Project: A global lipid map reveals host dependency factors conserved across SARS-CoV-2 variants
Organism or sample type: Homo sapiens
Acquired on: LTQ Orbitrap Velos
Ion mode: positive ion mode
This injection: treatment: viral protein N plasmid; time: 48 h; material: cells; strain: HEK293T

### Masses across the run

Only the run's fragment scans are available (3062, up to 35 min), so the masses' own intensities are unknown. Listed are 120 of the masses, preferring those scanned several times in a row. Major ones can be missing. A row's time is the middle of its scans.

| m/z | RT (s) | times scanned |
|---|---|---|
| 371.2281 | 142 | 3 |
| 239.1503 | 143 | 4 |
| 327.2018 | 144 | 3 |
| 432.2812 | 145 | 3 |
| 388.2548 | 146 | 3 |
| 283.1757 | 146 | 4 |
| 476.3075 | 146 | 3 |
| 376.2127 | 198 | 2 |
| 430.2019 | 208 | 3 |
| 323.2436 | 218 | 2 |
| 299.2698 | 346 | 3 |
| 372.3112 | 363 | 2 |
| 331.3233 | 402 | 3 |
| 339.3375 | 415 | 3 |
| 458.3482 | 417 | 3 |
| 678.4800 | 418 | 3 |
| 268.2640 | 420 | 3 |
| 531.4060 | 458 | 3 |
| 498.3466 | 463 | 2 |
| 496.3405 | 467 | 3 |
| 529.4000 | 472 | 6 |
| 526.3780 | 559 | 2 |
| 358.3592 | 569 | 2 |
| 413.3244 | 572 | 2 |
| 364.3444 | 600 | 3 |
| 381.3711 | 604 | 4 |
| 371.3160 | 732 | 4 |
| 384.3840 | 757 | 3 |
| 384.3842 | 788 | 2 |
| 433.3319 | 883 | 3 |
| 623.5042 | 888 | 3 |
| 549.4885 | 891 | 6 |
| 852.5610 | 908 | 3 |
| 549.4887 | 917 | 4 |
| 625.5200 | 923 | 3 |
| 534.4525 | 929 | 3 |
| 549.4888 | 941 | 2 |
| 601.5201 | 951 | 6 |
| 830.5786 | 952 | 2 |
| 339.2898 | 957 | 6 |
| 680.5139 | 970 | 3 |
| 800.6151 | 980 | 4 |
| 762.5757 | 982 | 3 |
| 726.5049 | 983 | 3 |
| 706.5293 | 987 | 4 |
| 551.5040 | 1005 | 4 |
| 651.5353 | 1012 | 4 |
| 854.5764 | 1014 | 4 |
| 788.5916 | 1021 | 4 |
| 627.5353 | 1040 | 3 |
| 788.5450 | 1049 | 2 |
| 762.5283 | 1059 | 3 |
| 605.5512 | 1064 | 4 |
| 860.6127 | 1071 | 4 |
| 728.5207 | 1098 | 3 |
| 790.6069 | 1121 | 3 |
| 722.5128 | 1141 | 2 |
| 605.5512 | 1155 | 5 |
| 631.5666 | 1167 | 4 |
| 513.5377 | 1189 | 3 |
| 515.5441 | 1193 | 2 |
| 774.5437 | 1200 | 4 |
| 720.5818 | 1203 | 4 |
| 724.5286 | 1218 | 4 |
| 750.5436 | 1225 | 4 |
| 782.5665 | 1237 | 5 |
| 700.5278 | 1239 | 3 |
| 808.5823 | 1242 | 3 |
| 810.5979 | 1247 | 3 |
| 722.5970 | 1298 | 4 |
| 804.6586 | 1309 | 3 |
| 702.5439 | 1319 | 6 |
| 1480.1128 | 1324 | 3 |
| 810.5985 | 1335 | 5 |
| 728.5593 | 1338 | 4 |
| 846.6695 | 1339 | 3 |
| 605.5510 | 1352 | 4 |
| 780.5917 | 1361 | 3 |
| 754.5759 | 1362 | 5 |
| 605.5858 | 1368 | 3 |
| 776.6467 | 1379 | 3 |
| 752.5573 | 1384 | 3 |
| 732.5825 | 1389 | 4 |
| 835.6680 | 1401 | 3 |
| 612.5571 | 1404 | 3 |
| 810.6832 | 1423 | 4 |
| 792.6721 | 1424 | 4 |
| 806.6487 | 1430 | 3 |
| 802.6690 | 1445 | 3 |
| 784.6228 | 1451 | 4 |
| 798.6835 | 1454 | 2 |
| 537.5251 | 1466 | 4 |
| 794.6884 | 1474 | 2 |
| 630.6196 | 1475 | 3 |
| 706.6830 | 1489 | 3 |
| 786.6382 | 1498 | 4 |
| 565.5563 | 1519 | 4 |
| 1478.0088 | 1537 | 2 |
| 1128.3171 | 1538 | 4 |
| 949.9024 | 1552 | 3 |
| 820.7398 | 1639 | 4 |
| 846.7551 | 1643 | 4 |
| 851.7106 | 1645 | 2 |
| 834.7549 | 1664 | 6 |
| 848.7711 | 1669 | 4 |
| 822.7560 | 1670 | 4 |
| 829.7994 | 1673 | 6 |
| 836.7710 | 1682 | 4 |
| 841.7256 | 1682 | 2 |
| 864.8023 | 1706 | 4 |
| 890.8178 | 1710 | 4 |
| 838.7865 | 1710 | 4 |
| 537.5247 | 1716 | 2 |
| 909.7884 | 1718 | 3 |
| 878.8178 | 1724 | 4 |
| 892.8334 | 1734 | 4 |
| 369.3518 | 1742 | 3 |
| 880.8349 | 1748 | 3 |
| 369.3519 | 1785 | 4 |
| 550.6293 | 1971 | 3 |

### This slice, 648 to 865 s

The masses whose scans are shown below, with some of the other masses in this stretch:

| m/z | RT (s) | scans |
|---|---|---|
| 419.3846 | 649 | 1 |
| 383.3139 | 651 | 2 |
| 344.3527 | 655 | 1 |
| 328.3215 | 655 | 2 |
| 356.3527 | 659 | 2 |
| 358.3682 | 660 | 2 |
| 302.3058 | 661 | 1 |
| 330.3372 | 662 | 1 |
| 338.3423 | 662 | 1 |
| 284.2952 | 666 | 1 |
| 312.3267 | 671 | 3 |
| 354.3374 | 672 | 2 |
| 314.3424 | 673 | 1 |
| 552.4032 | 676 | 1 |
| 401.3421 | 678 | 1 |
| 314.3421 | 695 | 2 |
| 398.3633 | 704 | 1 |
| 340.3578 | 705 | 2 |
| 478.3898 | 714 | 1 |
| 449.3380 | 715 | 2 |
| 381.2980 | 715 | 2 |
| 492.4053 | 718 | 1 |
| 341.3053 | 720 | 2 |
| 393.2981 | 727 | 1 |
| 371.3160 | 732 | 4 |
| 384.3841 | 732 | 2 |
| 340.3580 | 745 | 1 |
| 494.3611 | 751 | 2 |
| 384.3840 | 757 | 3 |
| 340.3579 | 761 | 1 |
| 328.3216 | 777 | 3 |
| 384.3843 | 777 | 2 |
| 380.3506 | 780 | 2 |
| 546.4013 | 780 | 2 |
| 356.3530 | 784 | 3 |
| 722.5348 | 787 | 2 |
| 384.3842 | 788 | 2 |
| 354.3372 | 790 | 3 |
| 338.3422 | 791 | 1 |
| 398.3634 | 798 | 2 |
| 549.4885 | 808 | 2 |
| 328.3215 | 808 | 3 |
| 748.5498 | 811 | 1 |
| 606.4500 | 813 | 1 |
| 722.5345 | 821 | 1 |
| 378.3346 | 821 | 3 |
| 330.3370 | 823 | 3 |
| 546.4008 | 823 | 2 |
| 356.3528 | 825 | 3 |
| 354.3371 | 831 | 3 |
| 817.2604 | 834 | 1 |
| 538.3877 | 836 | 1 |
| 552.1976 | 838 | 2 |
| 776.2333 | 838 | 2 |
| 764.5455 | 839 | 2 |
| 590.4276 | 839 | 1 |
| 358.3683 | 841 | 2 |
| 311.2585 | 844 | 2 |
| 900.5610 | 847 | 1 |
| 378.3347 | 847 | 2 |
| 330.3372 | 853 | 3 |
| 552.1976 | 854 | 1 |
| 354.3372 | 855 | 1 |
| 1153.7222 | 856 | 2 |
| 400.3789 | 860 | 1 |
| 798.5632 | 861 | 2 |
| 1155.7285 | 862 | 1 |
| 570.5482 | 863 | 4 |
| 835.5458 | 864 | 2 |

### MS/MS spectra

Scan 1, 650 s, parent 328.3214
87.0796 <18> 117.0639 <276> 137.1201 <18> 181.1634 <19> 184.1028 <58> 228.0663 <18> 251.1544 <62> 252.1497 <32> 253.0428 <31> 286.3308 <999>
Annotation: Ion formula C20H42NO2+; adduct and structure open. Some main peaks are unassigned, so the spectrum may be mixed.

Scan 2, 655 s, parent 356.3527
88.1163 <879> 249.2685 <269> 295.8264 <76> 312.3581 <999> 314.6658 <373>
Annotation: Ion formula C22H46NO2+; adduct and structure open.

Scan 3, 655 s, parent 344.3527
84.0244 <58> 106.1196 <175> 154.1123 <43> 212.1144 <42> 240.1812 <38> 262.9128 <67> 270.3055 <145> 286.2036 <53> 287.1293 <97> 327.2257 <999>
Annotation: Ion formula probably C21H46NO2+. Some main peaks are unassigned, so the spectrum may be mixed.

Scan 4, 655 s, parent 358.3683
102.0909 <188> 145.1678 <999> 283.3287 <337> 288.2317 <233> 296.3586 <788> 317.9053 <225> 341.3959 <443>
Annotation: Ion formula probably C22H48NO2+.

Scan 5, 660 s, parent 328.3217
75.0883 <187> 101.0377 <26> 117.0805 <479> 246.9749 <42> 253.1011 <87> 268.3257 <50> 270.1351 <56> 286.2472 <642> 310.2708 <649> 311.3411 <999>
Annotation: Ion formula probably C20H42NO2+. Some main peaks are unassigned, so the spectrum may be mixed.

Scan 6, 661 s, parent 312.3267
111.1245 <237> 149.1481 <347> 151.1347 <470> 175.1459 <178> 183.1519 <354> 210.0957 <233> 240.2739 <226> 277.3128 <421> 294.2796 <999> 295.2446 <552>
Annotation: Ion formula C20H42NO+; adduct and structure open. A better scan would help confirm this. Some main peaks are unassigned, so the spectrum may be mixed.

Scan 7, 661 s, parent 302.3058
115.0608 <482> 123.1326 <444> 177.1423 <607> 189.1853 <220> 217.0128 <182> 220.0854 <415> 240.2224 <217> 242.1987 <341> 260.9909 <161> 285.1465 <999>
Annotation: Ion formula C18H40NO2+; adduct and structure open. Some main peaks are unassigned, so the spectrum may be mixed.

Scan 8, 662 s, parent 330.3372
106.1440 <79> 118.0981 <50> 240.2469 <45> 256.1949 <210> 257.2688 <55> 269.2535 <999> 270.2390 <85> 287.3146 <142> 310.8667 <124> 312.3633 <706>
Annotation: Ion formula probably C20H44NO2+. Some main peaks are unassigned, so the spectrum may be mixed.

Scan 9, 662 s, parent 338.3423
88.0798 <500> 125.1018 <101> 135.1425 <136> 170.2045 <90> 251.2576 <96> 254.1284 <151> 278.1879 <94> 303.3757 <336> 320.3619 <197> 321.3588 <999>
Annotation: Ion formula probably C22H44NO+. A better scan would help confirm this. Some main peaks are unassigned, so the spectrum may be mixed.

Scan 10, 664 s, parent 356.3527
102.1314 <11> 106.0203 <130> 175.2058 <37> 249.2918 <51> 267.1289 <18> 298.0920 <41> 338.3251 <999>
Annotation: Ion formula C22H46NO2+; adduct and structure open. Some main peaks are unassigned, so the spectrum may be mixed.

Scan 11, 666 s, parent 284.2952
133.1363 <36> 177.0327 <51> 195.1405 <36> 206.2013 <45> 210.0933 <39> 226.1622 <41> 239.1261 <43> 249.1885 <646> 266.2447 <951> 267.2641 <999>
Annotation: Ion formula C18H38NO+; adduct and structure open. Some main peaks are unassigned, so the spectrum may be mixed.

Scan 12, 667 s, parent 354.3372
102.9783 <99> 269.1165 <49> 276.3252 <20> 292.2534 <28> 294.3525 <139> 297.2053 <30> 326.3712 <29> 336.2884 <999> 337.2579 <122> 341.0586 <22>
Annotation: Ion formula probably C22H44NO2+. A better scan would help confirm this. Some main peaks are unassigned, so the spectrum may be mixed.

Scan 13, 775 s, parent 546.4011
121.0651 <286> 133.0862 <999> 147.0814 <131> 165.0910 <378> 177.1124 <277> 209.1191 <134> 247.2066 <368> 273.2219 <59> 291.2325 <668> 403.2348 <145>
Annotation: [M+NH4]+ of C29H52O8; a weak lead is CCCCCCCCCc1ccc(OCCOCCOCCOCCOCCOCCOCCO)cc1 or something close to it. (p = 0.51).
Peak assignments: m/z 121.0651 C8H9O+ | m/z 147.0814 C10H11O+ | m/z 165.0910 C10H13O2+ | m/z 247.2066 C17H27O+ | m/z 273.2219 C19H29O+ | m/z 291.2325 C19H31O2+
Candidates for C29H52O8 [M+NH4]+, with the chance of each: CCCCCCCCCc1ccc(OCCOCCOCCOCCOCCOCCOCCO)cc1 0.21 | CCCCCCC(C)(C)c1ccc(OCCOCCOCCOCCOCCOCCOCCO)cc1 0.17 | not listed 0.62

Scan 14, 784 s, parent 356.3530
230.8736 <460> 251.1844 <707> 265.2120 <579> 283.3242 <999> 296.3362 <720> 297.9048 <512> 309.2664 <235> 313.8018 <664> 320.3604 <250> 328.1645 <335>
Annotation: Likely formula C22H45NO2 ([M+H]+, ion C22H46NO2+).

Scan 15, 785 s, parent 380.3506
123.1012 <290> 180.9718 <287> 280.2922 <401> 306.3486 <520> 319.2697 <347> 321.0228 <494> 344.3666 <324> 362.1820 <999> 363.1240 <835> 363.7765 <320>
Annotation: Ion formula probably C22H47NNaO2+. This ion alone may not settle the call. Some main peaks are unassigned, so the spectrum may be mixed.

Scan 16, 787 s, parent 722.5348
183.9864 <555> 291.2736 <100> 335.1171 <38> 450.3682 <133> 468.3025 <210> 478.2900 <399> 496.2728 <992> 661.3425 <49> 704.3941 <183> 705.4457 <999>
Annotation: Ion formula probably C38H77NO9P+. A better scan would help confirm this. Some main peaks are unassigned, so the spectrum may be mixed.

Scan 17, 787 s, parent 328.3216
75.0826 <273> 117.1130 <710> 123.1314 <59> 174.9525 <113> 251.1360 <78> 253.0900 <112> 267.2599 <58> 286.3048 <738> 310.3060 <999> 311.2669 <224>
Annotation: Ion formula probably C20H42NO2+. Some main peaks are unassigned, so the spectrum may be mixed.

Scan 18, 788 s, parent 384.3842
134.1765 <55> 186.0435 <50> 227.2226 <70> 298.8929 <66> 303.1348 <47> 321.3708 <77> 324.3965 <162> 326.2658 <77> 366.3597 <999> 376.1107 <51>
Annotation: Ion formula probably C24H50NO2+. Some main peaks are unassigned, so the spectrum may be mixed.

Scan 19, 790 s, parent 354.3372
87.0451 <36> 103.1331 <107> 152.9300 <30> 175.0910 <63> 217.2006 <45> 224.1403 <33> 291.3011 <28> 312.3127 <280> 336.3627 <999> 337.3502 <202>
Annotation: Ion formula probably C22H44NO2+. Some main peaks are unassigned, so the spectrum may be mixed.

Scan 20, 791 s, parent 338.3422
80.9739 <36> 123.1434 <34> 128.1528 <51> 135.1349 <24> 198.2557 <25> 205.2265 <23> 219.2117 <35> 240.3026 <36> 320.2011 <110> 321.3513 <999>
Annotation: Ion formula probably C22H44NO+. This ion alone may not settle the call. Some main peaks are unassigned, so the spectrum may be mixed.

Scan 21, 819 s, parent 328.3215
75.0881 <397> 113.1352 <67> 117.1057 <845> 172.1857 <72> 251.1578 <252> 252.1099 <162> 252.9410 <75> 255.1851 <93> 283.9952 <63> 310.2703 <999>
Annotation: Ion formula probably C20H42NO2+. Some main peaks are unassigned, so the spectrum may be mixed.

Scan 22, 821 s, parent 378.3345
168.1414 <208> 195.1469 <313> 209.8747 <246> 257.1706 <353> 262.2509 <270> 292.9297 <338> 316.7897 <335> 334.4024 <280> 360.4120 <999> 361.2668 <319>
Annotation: Ion formula probably C22H45NNaO2+. This ion alone may not settle the call. Some main peaks are unassigned, so the spectrum may be mixed.

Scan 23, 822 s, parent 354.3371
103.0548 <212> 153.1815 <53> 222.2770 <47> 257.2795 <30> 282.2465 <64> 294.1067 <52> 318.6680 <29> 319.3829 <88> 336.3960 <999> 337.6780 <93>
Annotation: Ion formula probably C22H44NO2+. A better scan would help confirm this. Some main peaks are unassigned, so the spectrum may be mixed.

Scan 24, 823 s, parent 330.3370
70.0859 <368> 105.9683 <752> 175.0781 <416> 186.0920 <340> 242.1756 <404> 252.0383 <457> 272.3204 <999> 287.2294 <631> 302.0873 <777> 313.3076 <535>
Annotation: Ion formula probably C20H44NO2+. Some main peaks are unassigned, so the spectrum may be mixed.

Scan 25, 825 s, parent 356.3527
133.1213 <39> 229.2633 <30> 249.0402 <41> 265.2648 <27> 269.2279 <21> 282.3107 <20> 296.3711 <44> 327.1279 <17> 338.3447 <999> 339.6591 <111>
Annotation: Ion formula probably C22H46NO2+.

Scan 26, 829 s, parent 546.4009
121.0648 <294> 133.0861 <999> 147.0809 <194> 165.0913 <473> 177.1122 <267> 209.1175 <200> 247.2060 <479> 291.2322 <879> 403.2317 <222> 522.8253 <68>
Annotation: [M+NH4]+ of C29H52O8; a weak lead is CCCCCCCCCc1ccc(OCCOCCOCCOCCOCCOCCOCCO)cc1 or something close to it. (p = 0.51).
Peak assignments: m/z 121.0648 C8H9O+ | m/z 147.0809 C10H11O+ | m/z 165.0913 C10H13O2+ | m/z 209.1175 C12H17O3+ | m/z 247.2060 C17H27O+ | m/z 291.2322 C19H31O2+
Candidates for C29H52O8 [M+NH4]+, with the chance of each: CCCCCCCCCc1ccc(OCCOCCOCCOCCOCCOCCOCCO)cc1 0.21 | CCCCCCC(C)(C)c1ccc(OCCOCCOCCOCCOCCOCCOCCO)cc1 0.17 | not listed 0.62

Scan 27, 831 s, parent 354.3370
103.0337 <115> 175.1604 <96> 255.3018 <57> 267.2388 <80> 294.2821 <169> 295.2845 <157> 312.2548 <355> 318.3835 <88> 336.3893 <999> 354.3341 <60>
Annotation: Ion formula probably C22H44NO2+. A better scan would help confirm this. Some main peaks are unassigned, so the spectrum may be mixed.

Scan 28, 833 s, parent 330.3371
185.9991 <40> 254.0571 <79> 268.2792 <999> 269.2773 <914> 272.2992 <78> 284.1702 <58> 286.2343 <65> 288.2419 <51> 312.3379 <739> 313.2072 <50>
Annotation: Ion formula C20H44NO2+; adduct and structure open. A better scan would help confirm this. Some main peaks are unassigned, so the spectrum may be mixed.

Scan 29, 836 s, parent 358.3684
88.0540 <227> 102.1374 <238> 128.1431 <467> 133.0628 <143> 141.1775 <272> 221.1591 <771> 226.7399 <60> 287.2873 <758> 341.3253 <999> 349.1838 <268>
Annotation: Ion formula probably C22H48NO2+.

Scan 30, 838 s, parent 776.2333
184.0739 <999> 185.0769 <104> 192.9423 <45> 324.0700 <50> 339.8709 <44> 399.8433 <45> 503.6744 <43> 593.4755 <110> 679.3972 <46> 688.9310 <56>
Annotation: Likely siloxane background ion. A better scan would help confirm this. (p = 0.93)

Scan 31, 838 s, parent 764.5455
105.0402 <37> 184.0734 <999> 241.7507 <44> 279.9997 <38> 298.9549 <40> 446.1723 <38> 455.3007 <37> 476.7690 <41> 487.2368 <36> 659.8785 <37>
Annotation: A weak lead: PS 34:0, C40H78NO10P, [M+H]+. (p = 0.51).
Peak assignments: m/z 184.0734 C5H15NO4P+

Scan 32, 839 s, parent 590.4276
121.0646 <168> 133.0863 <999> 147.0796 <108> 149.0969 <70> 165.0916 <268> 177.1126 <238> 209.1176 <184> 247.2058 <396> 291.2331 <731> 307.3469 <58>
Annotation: [M+NH4]+ of C31H56O9; a weak lead is CCCCCCCCCc1ccc(OCCOCCOCCOCCOCCOCCOCCOCCO)cc1 or something close to it. (p = 0.52).
Peak assignments: m/z 121.0646 C8H9O+ | m/z 149.0969 C10H13O+ | m/z 165.0916 C10H13O2+ | m/z 209.1176 C12H17O3+ | m/z 247.2058 C17H27O+ | m/z 291.2331 C19H31O2+
Candidates for C31H56O9 [M+NH4]+, with the chance of each: CCCCCCCCCc1ccc(OCCOCCOCCOCCOCCOCCOCCOCCO)cc1 0.34 | CCC(C)CCC(CC)c1ccc(OCCOCCOCCOCCOCCOCCOCCOCCO)cc1 0.04 | CCCCCCC(C)(C)c1ccc(OCCOCCOCCOCCOCCOCCOCCOCCO)cc1 0.04 | CCCCC(CCCC)c1ccc(OCCOCCOCCOCCOCCOCCOCCOCCO)cc1 0.03 | not listed 0.55

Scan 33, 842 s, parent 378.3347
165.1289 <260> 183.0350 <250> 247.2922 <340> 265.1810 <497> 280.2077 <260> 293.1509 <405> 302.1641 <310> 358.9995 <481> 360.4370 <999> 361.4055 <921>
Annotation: Ion formula probably C22H45NNaO2+. This ion alone may not settle the call. Some main peaks are unassigned, so the spectrum may be mixed.

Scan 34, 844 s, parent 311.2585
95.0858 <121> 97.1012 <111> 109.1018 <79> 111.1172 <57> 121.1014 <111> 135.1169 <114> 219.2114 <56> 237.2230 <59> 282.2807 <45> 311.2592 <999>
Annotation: Ion formula C19H35O3+; adduct and structure open. (p = 1.00).
Peak assignments: m/z 95.0858 C7H11+ | m/z 97.1012 C7H13+ | m/z 109.1018 C8H13+ | m/z 111.1172 C8H15+ | m/z 121.1014 C9H13+ | m/z 135.1169 C10H15+ | m/z 219.2114 C16H27+ loss of C3H8O3 | m/z 311.2592 precursor

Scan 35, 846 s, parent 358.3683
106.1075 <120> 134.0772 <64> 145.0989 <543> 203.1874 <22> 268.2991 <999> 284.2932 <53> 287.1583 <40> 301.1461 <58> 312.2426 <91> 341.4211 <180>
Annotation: Ion formula C22H48NO2+; adduct and structure open.

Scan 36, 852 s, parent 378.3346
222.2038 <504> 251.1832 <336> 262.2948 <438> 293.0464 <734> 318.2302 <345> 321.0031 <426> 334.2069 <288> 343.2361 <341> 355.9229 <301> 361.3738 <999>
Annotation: Ion formula C22H45NNaO2+; adduct and structure open. This ion alone may not settle the call. Some main peaks are unassigned, so the spectrum may be mixed.

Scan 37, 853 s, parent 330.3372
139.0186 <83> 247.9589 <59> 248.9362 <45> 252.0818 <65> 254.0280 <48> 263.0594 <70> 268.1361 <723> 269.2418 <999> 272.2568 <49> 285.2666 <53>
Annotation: Ion formula probably C20H44NO2+. Some main peaks are unassigned, so the spectrum may be mixed.

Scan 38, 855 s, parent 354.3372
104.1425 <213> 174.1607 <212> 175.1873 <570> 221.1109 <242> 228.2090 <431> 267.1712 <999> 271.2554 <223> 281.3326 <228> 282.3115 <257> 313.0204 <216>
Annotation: Ion formula probably C22H44NO2+. Some main peaks are unassigned, so the spectrum may be mixed.

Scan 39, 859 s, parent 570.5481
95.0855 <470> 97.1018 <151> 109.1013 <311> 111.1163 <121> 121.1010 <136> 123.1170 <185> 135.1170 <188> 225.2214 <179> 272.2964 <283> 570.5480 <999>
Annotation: Low-mass fragments fit 135.1170 C10H15+, 123.1170 C9H15+, 121.1010 C9H13+, 109.1013 C8H13+, 97.1018 C7H13+, 95.0855 C7H11+.

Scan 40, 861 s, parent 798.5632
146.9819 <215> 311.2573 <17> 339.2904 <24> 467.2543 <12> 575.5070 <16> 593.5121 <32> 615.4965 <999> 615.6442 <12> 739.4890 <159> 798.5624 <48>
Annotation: Likely formula C42H82NO9P ([M+Na]+, ion C42H82NNaO9P+). (p = 0.76).
Peak assignments: m/z 146.9819 C2H5NaO4P+ | m/z 615.4965 C37H68NaO5+ | m/z 739.4890 C39H73NaO9P+ loss of C3H9N | m/z 798.5624 precursor

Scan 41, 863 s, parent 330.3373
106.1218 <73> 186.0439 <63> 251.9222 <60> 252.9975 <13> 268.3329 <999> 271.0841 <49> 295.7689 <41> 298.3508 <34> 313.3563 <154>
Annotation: Ion formula probably C20H44NO2+.

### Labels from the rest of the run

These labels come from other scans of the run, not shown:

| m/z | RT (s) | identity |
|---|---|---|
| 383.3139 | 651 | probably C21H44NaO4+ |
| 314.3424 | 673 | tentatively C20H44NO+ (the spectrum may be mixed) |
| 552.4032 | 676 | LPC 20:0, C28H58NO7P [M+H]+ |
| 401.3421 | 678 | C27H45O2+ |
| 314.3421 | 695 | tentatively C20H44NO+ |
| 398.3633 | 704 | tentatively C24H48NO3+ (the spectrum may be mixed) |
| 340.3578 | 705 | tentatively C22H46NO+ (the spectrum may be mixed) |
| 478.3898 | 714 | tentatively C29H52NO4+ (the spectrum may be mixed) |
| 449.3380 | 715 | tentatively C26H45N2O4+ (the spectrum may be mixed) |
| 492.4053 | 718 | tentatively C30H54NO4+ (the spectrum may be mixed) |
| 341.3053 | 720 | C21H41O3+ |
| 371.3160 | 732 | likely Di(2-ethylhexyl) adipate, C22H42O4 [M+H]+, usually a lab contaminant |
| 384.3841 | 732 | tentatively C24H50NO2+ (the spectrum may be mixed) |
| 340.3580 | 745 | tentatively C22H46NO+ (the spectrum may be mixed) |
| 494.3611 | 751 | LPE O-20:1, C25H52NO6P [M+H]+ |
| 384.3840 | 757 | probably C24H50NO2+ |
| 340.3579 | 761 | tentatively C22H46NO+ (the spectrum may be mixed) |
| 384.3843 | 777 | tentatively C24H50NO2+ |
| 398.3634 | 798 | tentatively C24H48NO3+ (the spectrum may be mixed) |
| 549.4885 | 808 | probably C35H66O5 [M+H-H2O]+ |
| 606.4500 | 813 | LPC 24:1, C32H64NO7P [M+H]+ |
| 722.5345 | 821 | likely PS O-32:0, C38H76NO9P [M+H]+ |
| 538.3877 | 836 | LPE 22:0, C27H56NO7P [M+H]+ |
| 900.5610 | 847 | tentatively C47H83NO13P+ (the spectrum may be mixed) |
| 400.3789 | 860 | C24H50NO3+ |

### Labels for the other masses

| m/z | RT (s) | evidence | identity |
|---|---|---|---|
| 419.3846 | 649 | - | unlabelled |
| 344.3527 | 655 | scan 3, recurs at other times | tentatively C21H46NO2+ (the spectrum may be mixed) (perhaps background, or a peak's tail) |
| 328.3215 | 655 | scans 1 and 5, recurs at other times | probably C20H42NO2+ (the spectrum may be mixed) (perhaps background, or a peak's tail) |
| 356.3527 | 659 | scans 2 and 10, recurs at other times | probably C22H46NO2+ (perhaps background, or a peak's tail) |
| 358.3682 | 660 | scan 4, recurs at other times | tentatively C22H48NO2+ (perhaps background, or a peak's tail) |
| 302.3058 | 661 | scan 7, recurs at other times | probably C18H40NO2+ (the spectrum may be mixed) (perhaps background, or a peak's tail) |
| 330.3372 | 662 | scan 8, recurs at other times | tentatively C20H44NO2+ (the spectrum may be mixed) (perhaps background, or a peak's tail) |
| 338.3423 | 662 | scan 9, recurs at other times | tentatively C22H44NO+ (the spectrum may be mixed) (perhaps background, or a peak's tail) |
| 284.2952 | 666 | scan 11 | probably C18H38NO+ (the spectrum may be mixed) |
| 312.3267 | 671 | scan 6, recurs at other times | probably C20H42NO+ (the spectrum may be mixed) (perhaps background, or a peak's tail) |
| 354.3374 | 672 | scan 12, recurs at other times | tentatively C22H44NO2+ (the spectrum may be mixed) (perhaps background, or a peak's tail) |
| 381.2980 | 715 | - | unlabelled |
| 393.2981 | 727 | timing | probably [M+Na]+ of the molecule that gives 371.3160 (likely Di(2-ethylhexyl) adipate), usually a lab contaminant |
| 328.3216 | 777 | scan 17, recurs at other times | tentatively C20H42NO2+ (the spectrum may be mixed) (perhaps background, or a peak's tail) |
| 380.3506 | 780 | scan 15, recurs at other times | tentatively C22H47NNaO2+ (the spectrum may be mixed) (perhaps background, or a peak's tail) |
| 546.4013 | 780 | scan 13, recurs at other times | tentatively CCCCCCCCCc1ccc(OCCOCCOCCOCCOCCOCCOCCO)cc1 or an isomer, C29H52O8 [M+NH4]+, usually a lab contaminant (perhaps background, or a peak's tail) |
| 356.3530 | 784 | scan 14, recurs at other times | probably C22H45NO2 [M+H]+ (perhaps background, or a peak's tail) |
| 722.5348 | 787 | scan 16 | tentatively C38H77NO9P+ (the spectrum may be mixed) |
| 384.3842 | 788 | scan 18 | tentatively C24H50NO2+ (the spectrum may be mixed) |
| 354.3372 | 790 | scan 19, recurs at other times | tentatively C22H44NO2+ (the spectrum may be mixed) (perhaps background, or a peak's tail) |
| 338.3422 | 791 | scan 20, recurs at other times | tentatively C22H44NO+ (the spectrum may be mixed) (perhaps background, or a peak's tail) |
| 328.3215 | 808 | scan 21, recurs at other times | tentatively C20H42NO2+ (the spectrum may be mixed) (perhaps background, or a peak's tail) |
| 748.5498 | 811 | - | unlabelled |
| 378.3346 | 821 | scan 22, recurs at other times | tentatively C22H45NNaO2+ (the spectrum may be mixed) (perhaps background, or a peak's tail) |
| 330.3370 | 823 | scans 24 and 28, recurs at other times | tentatively C20H44NO2+ (the spectrum may be mixed) (perhaps background, or a peak's tail) |
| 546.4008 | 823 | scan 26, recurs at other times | tentatively CCCCCCCCCc1ccc(OCCOCCOCCOCCOCCOCCOCCO)cc1 or an isomer, C29H52O8 [M+NH4]+, usually a lab contaminant (perhaps background, or a peak's tail) |
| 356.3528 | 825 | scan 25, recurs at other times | tentatively C22H46NO2+ (perhaps background, or a peak's tail) |
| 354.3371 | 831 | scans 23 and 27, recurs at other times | tentatively C22H44NO2+ (the spectrum may be mixed) (perhaps background, or a peak's tail) |
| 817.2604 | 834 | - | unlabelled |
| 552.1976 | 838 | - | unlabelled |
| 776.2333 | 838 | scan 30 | probably a siloxane background ion |
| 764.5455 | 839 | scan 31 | tentatively PS 34:0, C40H78NO10P [M+H]+ |
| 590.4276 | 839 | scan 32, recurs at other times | tentatively CCCCCCCCCc1ccc(OCCOCCOCCOCCOCCOCCOCCOCCO)cc1 or an isomer, C31H56O9 [M+NH4]+, usually a lab contaminant (perhaps background, or a peak's tail) |
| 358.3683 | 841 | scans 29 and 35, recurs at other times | tentatively C22H48NO2+ (perhaps background, or a peak's tail) |
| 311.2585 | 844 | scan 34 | C19H35O3+ |
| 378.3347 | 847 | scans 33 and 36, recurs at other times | tentatively C22H45NNaO2+ (the spectrum may be mixed) (perhaps background, or a peak's tail) |
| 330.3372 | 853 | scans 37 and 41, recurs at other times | tentatively C20H44NO2+ (the spectrum may be mixed) (perhaps background, or a peak's tail) |
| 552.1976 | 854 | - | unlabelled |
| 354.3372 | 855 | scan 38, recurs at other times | tentatively C22H44NO2+ (the spectrum may be mixed) (perhaps background, or a peak's tail) |
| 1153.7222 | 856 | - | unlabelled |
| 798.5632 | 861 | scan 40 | probably C42H82NO9P [M+Na]+ |
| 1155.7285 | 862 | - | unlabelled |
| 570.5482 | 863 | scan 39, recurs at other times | unlabelled (perhaps background, or a peak's tail) |
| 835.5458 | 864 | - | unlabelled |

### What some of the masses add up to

- At 732 s, 2 masses probably come from one molecule, likely Di(2-ethylhexyl) adipate (C22H42O4), usually a lab contaminant: 371.3160 [M+H]+ and 393.2981 [M+Na]+.